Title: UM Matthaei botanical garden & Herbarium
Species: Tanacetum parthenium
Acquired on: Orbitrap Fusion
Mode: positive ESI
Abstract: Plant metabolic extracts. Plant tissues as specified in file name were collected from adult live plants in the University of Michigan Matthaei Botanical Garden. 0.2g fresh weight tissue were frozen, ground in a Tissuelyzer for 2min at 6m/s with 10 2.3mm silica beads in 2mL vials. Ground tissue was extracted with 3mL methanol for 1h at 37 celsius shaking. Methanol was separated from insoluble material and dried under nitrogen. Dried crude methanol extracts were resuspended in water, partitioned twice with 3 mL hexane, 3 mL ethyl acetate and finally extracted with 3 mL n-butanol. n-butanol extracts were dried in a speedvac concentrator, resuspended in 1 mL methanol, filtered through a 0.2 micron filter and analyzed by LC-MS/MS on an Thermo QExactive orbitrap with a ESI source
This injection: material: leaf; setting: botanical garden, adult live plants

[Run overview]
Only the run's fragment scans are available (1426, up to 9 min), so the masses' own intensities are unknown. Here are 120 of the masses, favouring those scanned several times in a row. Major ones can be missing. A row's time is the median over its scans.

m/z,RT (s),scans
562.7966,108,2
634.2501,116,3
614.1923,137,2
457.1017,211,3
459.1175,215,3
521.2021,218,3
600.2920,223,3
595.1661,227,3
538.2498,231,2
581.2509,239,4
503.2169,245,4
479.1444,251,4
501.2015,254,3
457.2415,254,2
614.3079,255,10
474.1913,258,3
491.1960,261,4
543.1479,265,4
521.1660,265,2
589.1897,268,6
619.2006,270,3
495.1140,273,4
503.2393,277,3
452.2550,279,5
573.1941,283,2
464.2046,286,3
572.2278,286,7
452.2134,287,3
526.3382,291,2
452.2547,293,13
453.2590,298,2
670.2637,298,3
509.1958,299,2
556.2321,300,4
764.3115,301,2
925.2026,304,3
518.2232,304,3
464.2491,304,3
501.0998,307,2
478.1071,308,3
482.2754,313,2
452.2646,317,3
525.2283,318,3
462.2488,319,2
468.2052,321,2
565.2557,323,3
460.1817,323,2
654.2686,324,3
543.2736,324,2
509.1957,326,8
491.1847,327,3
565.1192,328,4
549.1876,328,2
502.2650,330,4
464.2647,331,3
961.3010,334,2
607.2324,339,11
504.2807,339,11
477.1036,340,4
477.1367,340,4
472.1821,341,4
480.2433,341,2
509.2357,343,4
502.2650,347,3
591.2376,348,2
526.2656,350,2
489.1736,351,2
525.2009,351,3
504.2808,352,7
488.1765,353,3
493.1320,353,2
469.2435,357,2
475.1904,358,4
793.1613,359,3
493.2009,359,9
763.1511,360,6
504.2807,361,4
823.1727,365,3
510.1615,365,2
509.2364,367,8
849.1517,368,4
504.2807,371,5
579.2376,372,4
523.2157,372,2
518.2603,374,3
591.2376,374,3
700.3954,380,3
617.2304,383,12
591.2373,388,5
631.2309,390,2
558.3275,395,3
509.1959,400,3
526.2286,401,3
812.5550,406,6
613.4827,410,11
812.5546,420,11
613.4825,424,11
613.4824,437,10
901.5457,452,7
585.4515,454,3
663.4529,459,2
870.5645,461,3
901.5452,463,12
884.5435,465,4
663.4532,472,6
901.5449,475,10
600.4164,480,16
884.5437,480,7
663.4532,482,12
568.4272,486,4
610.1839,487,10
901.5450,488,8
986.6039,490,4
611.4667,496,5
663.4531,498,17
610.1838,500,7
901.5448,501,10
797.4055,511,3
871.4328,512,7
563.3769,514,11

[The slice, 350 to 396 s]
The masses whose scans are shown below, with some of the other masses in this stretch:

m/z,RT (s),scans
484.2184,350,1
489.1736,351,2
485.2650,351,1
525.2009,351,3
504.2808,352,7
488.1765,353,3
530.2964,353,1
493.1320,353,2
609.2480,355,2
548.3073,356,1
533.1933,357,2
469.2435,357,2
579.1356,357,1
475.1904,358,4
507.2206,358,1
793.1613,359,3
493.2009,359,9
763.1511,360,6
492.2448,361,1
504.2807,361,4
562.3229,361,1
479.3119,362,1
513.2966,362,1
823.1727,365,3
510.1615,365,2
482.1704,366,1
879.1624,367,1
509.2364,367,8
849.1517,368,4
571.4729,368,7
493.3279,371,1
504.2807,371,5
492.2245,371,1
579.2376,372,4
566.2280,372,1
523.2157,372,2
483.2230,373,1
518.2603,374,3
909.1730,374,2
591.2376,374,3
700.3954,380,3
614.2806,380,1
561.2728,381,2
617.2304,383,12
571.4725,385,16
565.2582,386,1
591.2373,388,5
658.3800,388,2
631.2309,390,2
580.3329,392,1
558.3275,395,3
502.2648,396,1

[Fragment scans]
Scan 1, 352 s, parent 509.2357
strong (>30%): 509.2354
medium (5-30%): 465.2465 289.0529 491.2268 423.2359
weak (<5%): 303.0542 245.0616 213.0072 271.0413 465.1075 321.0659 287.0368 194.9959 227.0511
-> Ion C24H38NaO10+, likely [M+Na]+ of C24H38O10; structure open. A better scan would help confirm this.
Annotated peaks: m/z 287.0368 C9H12NaO9+ | m/z 289.0529 C9H14NaO9+ | m/z 423.2359 C21H36NaO7+ | m/z 465.2465 C23H38NaO8+ | m/z 491.2268 C24H36NaO9+ | m/z 509.2354 C24H38NaO10+ (precursor)

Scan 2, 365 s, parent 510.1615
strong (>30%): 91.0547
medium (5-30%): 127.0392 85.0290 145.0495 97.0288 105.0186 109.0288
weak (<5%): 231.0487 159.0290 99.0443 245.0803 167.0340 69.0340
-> Ion C23H28NO12+, likely [M+NH4]+ of C23H24O12; structure open.
Annotated peaks: m/z 85.0290 C4H5O2+ | m/z 91.0547 C7H7+ | m/z 97.0288 C5H5O2+ | m/z 105.0186 C3H5O4+ | m/z 109.0288 C6H5O2+ | m/z 127.0392 C6H7O3+ | m/z 145.0495 C6H9O4+ | m/z 159.0290 C6H7O5+

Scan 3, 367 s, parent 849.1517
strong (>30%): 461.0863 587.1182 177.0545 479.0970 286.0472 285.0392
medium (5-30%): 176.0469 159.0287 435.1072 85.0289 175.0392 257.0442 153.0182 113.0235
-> Fragments with one fitting formula: 113.0235 C5H5O3+, 85.0289 C4H5O2+.

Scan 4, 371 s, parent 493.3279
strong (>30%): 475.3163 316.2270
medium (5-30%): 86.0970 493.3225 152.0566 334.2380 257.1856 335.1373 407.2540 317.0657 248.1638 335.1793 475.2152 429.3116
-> Candidate ion formulas, none certain: C27H45N2O6+, score 0.78. If C27H45N2O6+: fragment formulas: 475.3163 C27H43N2O5+, 429.3116 C26H41N2O3+, 407.2540 C22H35N2O5+, 334.2380 C20H32NO3+, 316.2270 C20H30NO2+, 257.1856 C13H25N2O3+, 248.1638 C15H22NO2+, 86.0970 C5H12N+. Precursor loses H2O to 475.3163.

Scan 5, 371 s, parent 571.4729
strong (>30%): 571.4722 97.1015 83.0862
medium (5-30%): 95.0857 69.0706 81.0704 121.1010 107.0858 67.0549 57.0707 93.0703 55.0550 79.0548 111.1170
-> Ion formula probably C37H63O4+.
Annotated peaks: m/z 55.0550 C4H7+ | m/z 57.0707 C4H9+ | m/z 67.0549 C5H7+ | m/z 69.0706 C5H9+ | m/z 79.0548 C6H7+ | m/z 81.0704 C6H9+ | m/z 83.0862 C6H11+ | m/z 93.0703 C7H9+ | m/z 95.0857 C7H11+ | m/z 97.1015 C7H13+ | m/z 107.0858 C8H11+ | m/z 111.1170 C8H15+ | m/z 121.1010 C9H13+ | m/z 571.4722 C37H63O4+ (precursor)

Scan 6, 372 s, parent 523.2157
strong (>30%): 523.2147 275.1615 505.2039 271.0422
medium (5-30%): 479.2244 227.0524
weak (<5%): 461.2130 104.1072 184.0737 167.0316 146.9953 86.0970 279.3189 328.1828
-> Ion C24H36NaO11+, likely [M+Na]+ of C24H36O11; structure open.
Annotated peaks: m/z 227.0524 C8H12NaO6+ | m/z 271.0422 C9H12NaO8+ | m/z 275.1615 C15H24NaO3+ | m/z 461.2130 C23H34NaO8+ | m/z 479.2244 C23H36NaO9+ | m/z 505.2039 C24H34NaO10+ | m/z 523.2147 C24H36NaO11+ (precursor)

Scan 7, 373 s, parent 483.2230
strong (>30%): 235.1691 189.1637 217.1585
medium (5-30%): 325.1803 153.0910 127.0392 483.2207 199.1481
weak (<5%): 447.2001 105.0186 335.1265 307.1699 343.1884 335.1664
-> Ion formula C24H35O10+; adduct and structure open. Class: Prenol lipids.
Annotated peaks: m/z 105.0186 C3H5O4+ | m/z 127.0392 C6H7O3+ | m/z 153.0910 C9H13O2+ | m/z 189.1637 C14H21+ | m/z 199.1481 C15H19+ | m/z 217.1585 C15H21O+ | m/z 235.1691 C15H23O2+ | m/z 325.1803 C21H25O3+ | m/z 447.2001 C24H31O8+ | m/z 483.2207 C24H35O10+ (precursor)

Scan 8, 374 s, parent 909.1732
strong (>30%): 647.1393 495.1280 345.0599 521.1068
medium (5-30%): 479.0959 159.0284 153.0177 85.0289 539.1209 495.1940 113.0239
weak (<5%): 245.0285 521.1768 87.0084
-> Fragments with one fitting formula: 113.0239 C5H5O3+, 85.0289 C4H5O2+.

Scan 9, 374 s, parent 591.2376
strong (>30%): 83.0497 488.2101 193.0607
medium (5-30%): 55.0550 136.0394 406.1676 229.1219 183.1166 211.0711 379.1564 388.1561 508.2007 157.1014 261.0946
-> Ion formula probably C28H40NaO12+. A better scan would help confirm this.
Annotated peaks: m/z 55.0550 C4H7+ | m/z 83.0497 C5H7O+ | m/z 157.1014 C12H13+ | m/z 183.1166 C14H15+ | m/z 229.1219 C15H17O2+ | m/z 261.0946 C9H18NaO7+ | m/z 379.1564 C14H28NaO10+

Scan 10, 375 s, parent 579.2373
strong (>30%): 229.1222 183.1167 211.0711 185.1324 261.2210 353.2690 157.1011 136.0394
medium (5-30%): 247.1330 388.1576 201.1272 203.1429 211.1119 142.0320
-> Fragments with one fitting formula: 157.1011 C12H13+.

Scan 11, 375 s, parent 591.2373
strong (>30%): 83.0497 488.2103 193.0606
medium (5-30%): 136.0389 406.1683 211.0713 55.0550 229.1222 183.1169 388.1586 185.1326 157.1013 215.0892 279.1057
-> Candidate ion formulas, none certain: C29H39N2O9S+, score 0.12. Precursor loses C8H13NO5 to 388.1586. Fragments with one fitting formula: 157.1013 C12H13+, 83.0497 C5H7O+, 55.0550 C4H7+.

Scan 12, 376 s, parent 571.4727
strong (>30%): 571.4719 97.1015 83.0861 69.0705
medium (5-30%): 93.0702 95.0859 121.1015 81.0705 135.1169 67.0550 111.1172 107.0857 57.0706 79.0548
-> Ion formula probably C37H63O4+.
Annotated peaks: m/z 57.0706 C4H9+ | m/z 67.0550 C5H7+ | m/z 69.0705 C5H9+ | m/z 79.0548 C6H7+ | m/z 81.0705 C6H9+ | m/z 83.0861 C6H11+ | m/z 93.0702 C7H9+ | m/z 95.0859 C7H11+ | m/z 97.1015 C7H13+ | m/z 107.0857 C8H11+ | m/z 111.1172 C8H15+ | m/z 121.1015 C9H13+ | m/z 135.1169 C10H15+ | m/z 571.4719 C37H63O4+ (precursor)

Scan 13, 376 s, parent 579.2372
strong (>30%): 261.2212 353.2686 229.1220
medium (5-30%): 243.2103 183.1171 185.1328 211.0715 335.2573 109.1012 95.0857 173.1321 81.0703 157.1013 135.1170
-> Fragments with one fitting formula: 173.1321 C13H17+, 157.1013 C12H13+, 135.1170 C10H15+, 109.1012 C8H13+, 95.0857 C7H11+, 81.0703 C6H9+.

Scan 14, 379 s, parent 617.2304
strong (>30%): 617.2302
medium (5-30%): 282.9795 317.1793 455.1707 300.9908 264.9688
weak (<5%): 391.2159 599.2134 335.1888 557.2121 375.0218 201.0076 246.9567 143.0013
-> Candidate ion formulas, none certain: C26H41N4O9S2+, score 0.10. Precursor loses C2H4O2 to 557.2121.

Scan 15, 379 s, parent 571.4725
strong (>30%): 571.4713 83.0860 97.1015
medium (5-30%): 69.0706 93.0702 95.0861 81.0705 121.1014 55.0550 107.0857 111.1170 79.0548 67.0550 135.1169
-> Ion formula probably C37H63O4+.
Annotated peaks: m/z 55.0550 C4H7+ | m/z 67.0550 C5H7+ | m/z 69.0706 C5H9+ | m/z 79.0548 C6H7+ | m/z 81.0705 C6H9+ | m/z 83.0860 C6H11+ | m/z 93.0702 C7H9+ | m/z 95.0861 C7H11+ | m/z 97.1015 C7H13+ | m/z 107.0857 C8H11+ | m/z 111.1170 C8H15+ | m/z 121.1014 C9H13+ | m/z 135.1169 C10H15+ | m/z 571.4713 C37H63O4+ (precursor)

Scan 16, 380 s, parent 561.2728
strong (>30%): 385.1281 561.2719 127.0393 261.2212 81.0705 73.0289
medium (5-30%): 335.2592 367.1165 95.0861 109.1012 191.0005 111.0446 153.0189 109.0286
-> Ion formula probably C27H45O10S+. A better scan would help confirm this.
Annotated peaks: m/z 73.0289 C3H5O2+ | m/z 81.0705 C6H9+ | m/z 95.0861 C7H11+ | m/z 109.0286 C6H5O2+ | m/z 109.1012 C8H13+ | m/z 111.0446 C6H7O2+ | m/z 127.0393 C6H7O3+ | m/z 153.0189 C7H5O4+ | m/z 191.0005 C6H7O5S+ | m/z 261.2212 C18H29O+ | m/z 335.2592 C21H35O3+ | m/z 561.2719 C27H45O10S+ (precursor)

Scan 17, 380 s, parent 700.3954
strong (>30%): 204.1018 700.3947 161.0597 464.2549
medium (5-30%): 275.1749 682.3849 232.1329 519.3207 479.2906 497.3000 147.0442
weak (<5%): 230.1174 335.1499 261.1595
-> Candidate ion formulas, none certain: C41H54N3O7+, score 0.22. Precursor loses H2O to 682.3849.

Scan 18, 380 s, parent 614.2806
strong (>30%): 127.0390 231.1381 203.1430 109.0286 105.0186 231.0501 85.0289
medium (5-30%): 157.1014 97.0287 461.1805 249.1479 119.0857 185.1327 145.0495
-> Ion C29H44NO13+, likely [M+NH4]+ of C29H40O13; structure open.
Annotated peaks: m/z 85.0289 C4H5O2+ | m/z 97.0287 C5H5O2+ | m/z 105.0186 C3H5O4+ | m/z 109.0286 C6H5O2+ | m/z 119.0857 C9H11+ | m/z 127.0390 C6H7O3+ | m/z 145.0495 C6H9O4+ | m/z 157.1014 C12H13+ | m/z 185.1327 C14H17+ | m/z 203.1430 C14H19O+ | m/z 231.0501 C9H11O7+ | m/z 231.1381 C15H19O2+ | m/z 249.1479 C15H21O3+

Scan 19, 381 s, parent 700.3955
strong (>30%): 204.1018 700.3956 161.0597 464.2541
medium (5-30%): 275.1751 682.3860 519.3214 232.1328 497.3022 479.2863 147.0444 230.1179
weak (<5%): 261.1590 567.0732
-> Candidate ion formulas, none certain: C41H54N3O7+, score 0.21. Precursor loses H2O to 682.3860.

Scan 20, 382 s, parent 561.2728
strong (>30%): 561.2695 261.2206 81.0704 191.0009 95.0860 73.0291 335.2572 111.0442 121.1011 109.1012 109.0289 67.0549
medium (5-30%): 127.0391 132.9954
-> Candidate ion formulas, none certain: C27H45O10S+, score 0.63. If C27H45O10S+: fragments: 335.2572 C21H35O3+, 261.2206 C18H29O+, 191.0009 C6H7O5S+, 132.9954 C4H5O3S+, 127.0391 C6H7O3+, 121.1011 C9H13+, 111.0442 C6H7O2+, 109.1012 C8H13+, 109.0289 C6H5O2+, 95.0860 C7H11+, 81.0704 C6H9+, 73.0291 C3H5O2+, 67.0549 C5H7+.

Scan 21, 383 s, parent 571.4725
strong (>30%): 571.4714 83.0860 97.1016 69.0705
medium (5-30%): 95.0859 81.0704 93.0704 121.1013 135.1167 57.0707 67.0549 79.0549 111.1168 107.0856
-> Ion formula probably C37H63O4+.
Annotated peaks: m/z 57.0707 C4H9+ | m/z 67.0549 C5H7+ | m/z 69.0705 C5H9+ | m/z 79.0549 C6H7+ | m/z 81.0704 C6H9+ | m/z 83.0860 C6H11+ | m/z 93.0704 C7H9+ | m/z 95.0859 C7H11+ | m/z 97.1016 C7H13+ | m/z 107.0856 C8H11+ | m/z 111.1168 C8H15+ | m/z 121.1013 C9H13+ | m/z 135.1167 C10H15+ | m/z 571.4714 C37H63O4+ (precursor)

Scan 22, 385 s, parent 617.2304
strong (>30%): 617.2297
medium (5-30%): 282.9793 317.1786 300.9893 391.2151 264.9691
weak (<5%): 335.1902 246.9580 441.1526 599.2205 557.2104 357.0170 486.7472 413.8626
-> Precursor loses H2O to 599.2205, C2H4O2 to 557.2104.

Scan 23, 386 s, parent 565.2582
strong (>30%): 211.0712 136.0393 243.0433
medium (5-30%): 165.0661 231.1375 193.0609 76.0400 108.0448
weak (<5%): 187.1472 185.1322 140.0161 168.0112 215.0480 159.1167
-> Candidate ion formulas, none certain: C28H41N2O8S+, score 0.12. Fragments with one fitting formula: 108.0448 C6H6NO+, 76.0400 C2H6NO2+.

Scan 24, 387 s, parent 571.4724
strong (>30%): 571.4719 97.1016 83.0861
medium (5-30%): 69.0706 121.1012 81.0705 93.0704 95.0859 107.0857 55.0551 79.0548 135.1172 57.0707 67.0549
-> Ion formula C37H63O4+; adduct and structure open. Class: Glycerolipids.
Annotated peaks: m/z 55.0551 C4H7+ | m/z 57.0707 C4H9+ | m/z 67.0549 C5H7+ | m/z 69.0706 C5H9+ | m/z 79.0548 C6H7+ | m/z 81.0705 C6H9+ | m/z 83.0861 C6H11+ | m/z 93.0704 C7H9+ | m/z 95.0859 C7H11+ | m/z 97.1016 C7H13+ | m/z 107.0857 C8H11+ | m/z 121.1012 C9H13+ | m/z 135.1172 C10H15+ | m/z 571.4719 C37H63O4+ (precursor)

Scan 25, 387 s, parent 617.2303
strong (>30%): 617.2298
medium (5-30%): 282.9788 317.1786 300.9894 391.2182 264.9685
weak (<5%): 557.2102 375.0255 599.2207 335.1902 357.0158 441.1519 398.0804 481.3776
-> Precursor loses H2O to 599.2207, C2H4O2 to 557.2102.

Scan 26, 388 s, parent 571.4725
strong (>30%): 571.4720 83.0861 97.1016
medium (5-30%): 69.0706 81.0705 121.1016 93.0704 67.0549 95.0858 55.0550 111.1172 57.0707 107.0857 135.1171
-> Ion formula C37H63O4+; adduct and structure open. Class: Glycerolipids.
Annotated peaks: m/z 55.0550 C4H7+ | m/z 57.0707 C4H9+ | m/z 67.0549 C5H7+ | m/z 69.0706 C5H9+ | m/z 81.0705 C6H9+ | m/z 83.0861 C6H11+ | m/z 93.0704 C7H9+ | m/z 95.0858 C7H11+ | m/z 97.1016 C7H13+ | m/z 107.0857 C8H11+ | m/z 111.1172 C8H15+ | m/z 121.1016 C9H13+ | m/z 135.1171 C10H15+ | m/z 571.4720 C37H63O4+ (precursor)

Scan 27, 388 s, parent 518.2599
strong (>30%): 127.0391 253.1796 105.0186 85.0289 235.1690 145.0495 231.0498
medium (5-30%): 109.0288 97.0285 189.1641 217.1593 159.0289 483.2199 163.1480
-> This mass peaks at the same time as that of scan 6, and the two masses fit one molecule, C24H36O11, as [M+Na]+ there and [M+NH4]+ here. The ion is then C24H40NO11+.
Annotated peaks: m/z 85.0289 C4H5O2+ | m/z 97.0285 C5H5O2+ | m/z 105.0186 C3H5O4+ | m/z 109.0288 C6H5O2+ | m/z 127.0391 C6H7O3+ | m/z 145.0495 C6H9O4+ | m/z 159.0289 C6H7O5+ | m/z 163.1480 C12H19+ | m/z 189.1641 C14H21+ | m/z 217.1593 C15H21O+ | m/z 231.0498 C9H11O7+ | m/z 235.1690 C15H23O2+ | m/z 253.1796 C15H25O3+

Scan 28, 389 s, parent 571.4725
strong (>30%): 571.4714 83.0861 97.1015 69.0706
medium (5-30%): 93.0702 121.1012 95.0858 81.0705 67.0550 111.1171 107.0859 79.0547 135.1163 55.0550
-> Ion formula C37H63O4+; adduct and structure open.
Annotated peaks: m/z 55.0550 C4H7+ | m/z 67.0550 C5H7+ | m/z 69.0706 C5H9+ | m/z 79.0547 C6H7+ | m/z 81.0705 C6H9+ | m/z 83.0861 C6H11+ | m/z 93.0702 C7H9+ | m/z 95.0858 C7H11+ | m/z 97.1015 C7H13+ | m/z 107.0859 C8H11+ | m/z 111.1171 C8H15+ | m/z 121.1012 C9H13+ | m/z 135.1163 C10H15+ | m/z 571.4714 C37H63O4+ (precursor)

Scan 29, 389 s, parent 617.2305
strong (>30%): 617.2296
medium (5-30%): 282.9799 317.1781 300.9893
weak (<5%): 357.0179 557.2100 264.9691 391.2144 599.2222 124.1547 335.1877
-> Precursor loses H2O to 599.2222, C2H4O2 to 557.2100.

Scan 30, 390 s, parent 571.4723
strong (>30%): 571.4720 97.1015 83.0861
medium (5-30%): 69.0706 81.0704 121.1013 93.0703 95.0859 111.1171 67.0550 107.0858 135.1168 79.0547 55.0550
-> Ion formula C37H63O4+; adduct and structure open. Class: Glycerolipids.
Annotated peaks: m/z 55.0550 C4H7+ | m/z 67.0550 C5H7+ | m/z 69.0706 C5H9+ | m/z 79.0547 C6H7+ | m/z 81.0704 C6H9+ | m/z 83.0861 C6H11+ | m/z 93.0703 C7H9+ | m/z 95.0859 C7H11+ | m/z 97.1015 C7H13+ | m/z 107.0858 C8H11+ | m/z 111.1171 C8H15+ | m/z 121.1013 C9H13+ | m/z 135.1168 C10H15+ | m/z 571.4720 C37H63O4+ (precursor)

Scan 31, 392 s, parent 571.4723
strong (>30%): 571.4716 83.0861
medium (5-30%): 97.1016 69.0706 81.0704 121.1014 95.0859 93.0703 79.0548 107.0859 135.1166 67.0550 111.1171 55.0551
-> Ion formula C37H63O4+; adduct and structure open. Class: Glycerolipids.
Annotated peaks: m/z 55.0551 C4H7+ | m/z 67.0550 C5H7+ | m/z 69.0706 C5H9+ | m/z 79.0548 C6H7+ | m/z 81.0704 C6H9+ | m/z 83.0861 C6H11+ | m/z 93.0703 C7H9+ | m/z 95.0859 C7H11+ | m/z 97.1016 C7H13+ | m/z 107.0859 C8H11+ | m/z 111.1171 C8H15+ | m/z 121.1014 C9H13+ | m/z 135.1166 C10H15+ | m/z 571.4716 C37H63O4+ (precursor)

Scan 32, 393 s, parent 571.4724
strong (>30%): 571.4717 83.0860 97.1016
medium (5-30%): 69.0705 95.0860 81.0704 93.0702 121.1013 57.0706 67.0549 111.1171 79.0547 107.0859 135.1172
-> Ion formula probably C37H63O4+.
Annotated peaks: m/z 57.0706 C4H9+ | m/z 67.0549 C5H7+ | m/z 69.0705 C5H9+ | m/z 79.0547 C6H7+ | m/z 81.0704 C6H9+ | m/z 83.0860 C6H11+ | m/z 93.0702 C7H9+ | m/z 95.0860 C7H11+ | m/z 97.1016 C7H13+ | m/z 107.0859 C8H11+ | m/z 111.1171 C8H15+ | m/z 121.1013 C9H13+ | m/z 135.1172 C10H15+ | m/z 571.4717 C37H63O4+ (precursor)

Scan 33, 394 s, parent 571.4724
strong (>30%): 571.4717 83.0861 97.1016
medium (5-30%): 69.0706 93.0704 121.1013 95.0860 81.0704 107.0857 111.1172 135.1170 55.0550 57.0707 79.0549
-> Ion formula C37H63O4+; adduct and structure open. Class: Glycerolipids.
Annotated peaks: m/z 55.0550 C4H7+ | m/z 57.0707 C4H9+ | m/z 69.0706 C5H9+ | m/z 79.0549 C6H7+ | m/z 81.0704 C6H9+ | m/z 83.0861 C6H11+ | m/z 93.0704 C7H9+ | m/z 95.0860 C7H11+ | m/z 97.1016 C7H13+ | m/z 107.0857 C8H11+ | m/z 111.1172 C8H15+ | m/z 121.1013 C9H13+ | m/z 135.1170 C10H15+ | m/z 571.4717 C37H63O4+ (precursor)

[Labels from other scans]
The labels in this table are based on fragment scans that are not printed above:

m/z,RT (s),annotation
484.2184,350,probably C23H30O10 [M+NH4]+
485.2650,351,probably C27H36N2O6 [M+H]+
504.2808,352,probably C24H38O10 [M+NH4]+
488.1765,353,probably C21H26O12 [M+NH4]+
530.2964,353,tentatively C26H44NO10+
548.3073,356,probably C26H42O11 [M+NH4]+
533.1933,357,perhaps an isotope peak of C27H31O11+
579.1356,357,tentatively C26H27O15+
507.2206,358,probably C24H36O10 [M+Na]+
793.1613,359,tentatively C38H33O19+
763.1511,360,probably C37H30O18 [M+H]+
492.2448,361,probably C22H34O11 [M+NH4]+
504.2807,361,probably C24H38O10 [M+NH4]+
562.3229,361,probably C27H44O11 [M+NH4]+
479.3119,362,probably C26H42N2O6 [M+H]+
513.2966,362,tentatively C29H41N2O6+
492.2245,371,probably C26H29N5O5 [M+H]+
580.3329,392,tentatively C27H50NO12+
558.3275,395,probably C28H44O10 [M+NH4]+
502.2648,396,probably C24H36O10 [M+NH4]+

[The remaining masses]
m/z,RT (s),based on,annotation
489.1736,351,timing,probably [M+Na]+ of the molecule that gives 484.2184 (C23H30O10)
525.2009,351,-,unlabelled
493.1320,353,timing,probably [M+Na]+ of the molecule that gives 488.1765 (C21H26O12)
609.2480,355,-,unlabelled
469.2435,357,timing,probably [M+H-H2O]+ of the molecule that gives 504.2807 (C24H38O10)
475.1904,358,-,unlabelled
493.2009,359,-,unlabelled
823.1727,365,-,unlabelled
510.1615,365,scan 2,probably C23H24O12 [M+NH4]+
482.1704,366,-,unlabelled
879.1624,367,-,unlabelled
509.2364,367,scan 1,probably C24H38O10 [M+Na]+
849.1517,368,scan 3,unlabelled
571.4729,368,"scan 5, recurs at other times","tentatively C37H63O4+ (perhaps background, or a peak's tail)"
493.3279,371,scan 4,unlabelled
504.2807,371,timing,probably [M+NH4]+ of the molecule that gives 509.2364 (C24H38O10)
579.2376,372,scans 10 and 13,unlabelled
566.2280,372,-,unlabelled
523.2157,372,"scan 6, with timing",probably [M+Na]+ of the molecule that gives 518.2603 (C24H36O11)
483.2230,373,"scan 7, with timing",probably [M+H-H2O]+ of the molecule that gives 518.2603 (C24H36O11)
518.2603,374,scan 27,probably C24H36O11 [M+NH4]+
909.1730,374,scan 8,unlabelled
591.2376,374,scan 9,tentatively C28H40NaO12+
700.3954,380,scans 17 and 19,unlabelled
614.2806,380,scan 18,probably C29H40O13 [M+NH4]+
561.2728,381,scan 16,tentatively C27H45O10S+
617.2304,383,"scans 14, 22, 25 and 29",unlabelled
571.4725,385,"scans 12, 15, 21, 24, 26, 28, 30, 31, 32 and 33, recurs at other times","tentatively C37H63O4+ (perhaps background, or a peak's tail)"
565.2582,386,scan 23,unlabelled
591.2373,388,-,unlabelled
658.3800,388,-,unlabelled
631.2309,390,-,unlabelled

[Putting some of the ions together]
- At 350 s, 2 masses probably come from one molecule, C23H30O10: 484.2184 [M+NH4]+ and 489.1736 [M+Na]+.
- At 353 s, 2 masses probably come from one molecule, C21H26O12: 488.1765 [M+NH4]+ and 493.1320 [M+Na]+.
- At 361 s, 2 masses probably come from one molecule, C24H38O10: 504.2807 [M+NH4]+ and 469.2435 [M+H-H2O]+.
- At 367 s, 2 masses probably come from one molecule, C24H38O10: 509.2364 [M+Na]+ and 504.2807 [M+NH4]+.
- At 374 s, 3 masses probably come from one molecule, C24H36O11: 518.2603 [M+NH4]+, 523.2157 [M+Na]+ and 483.2230 [M+H-H2O]+.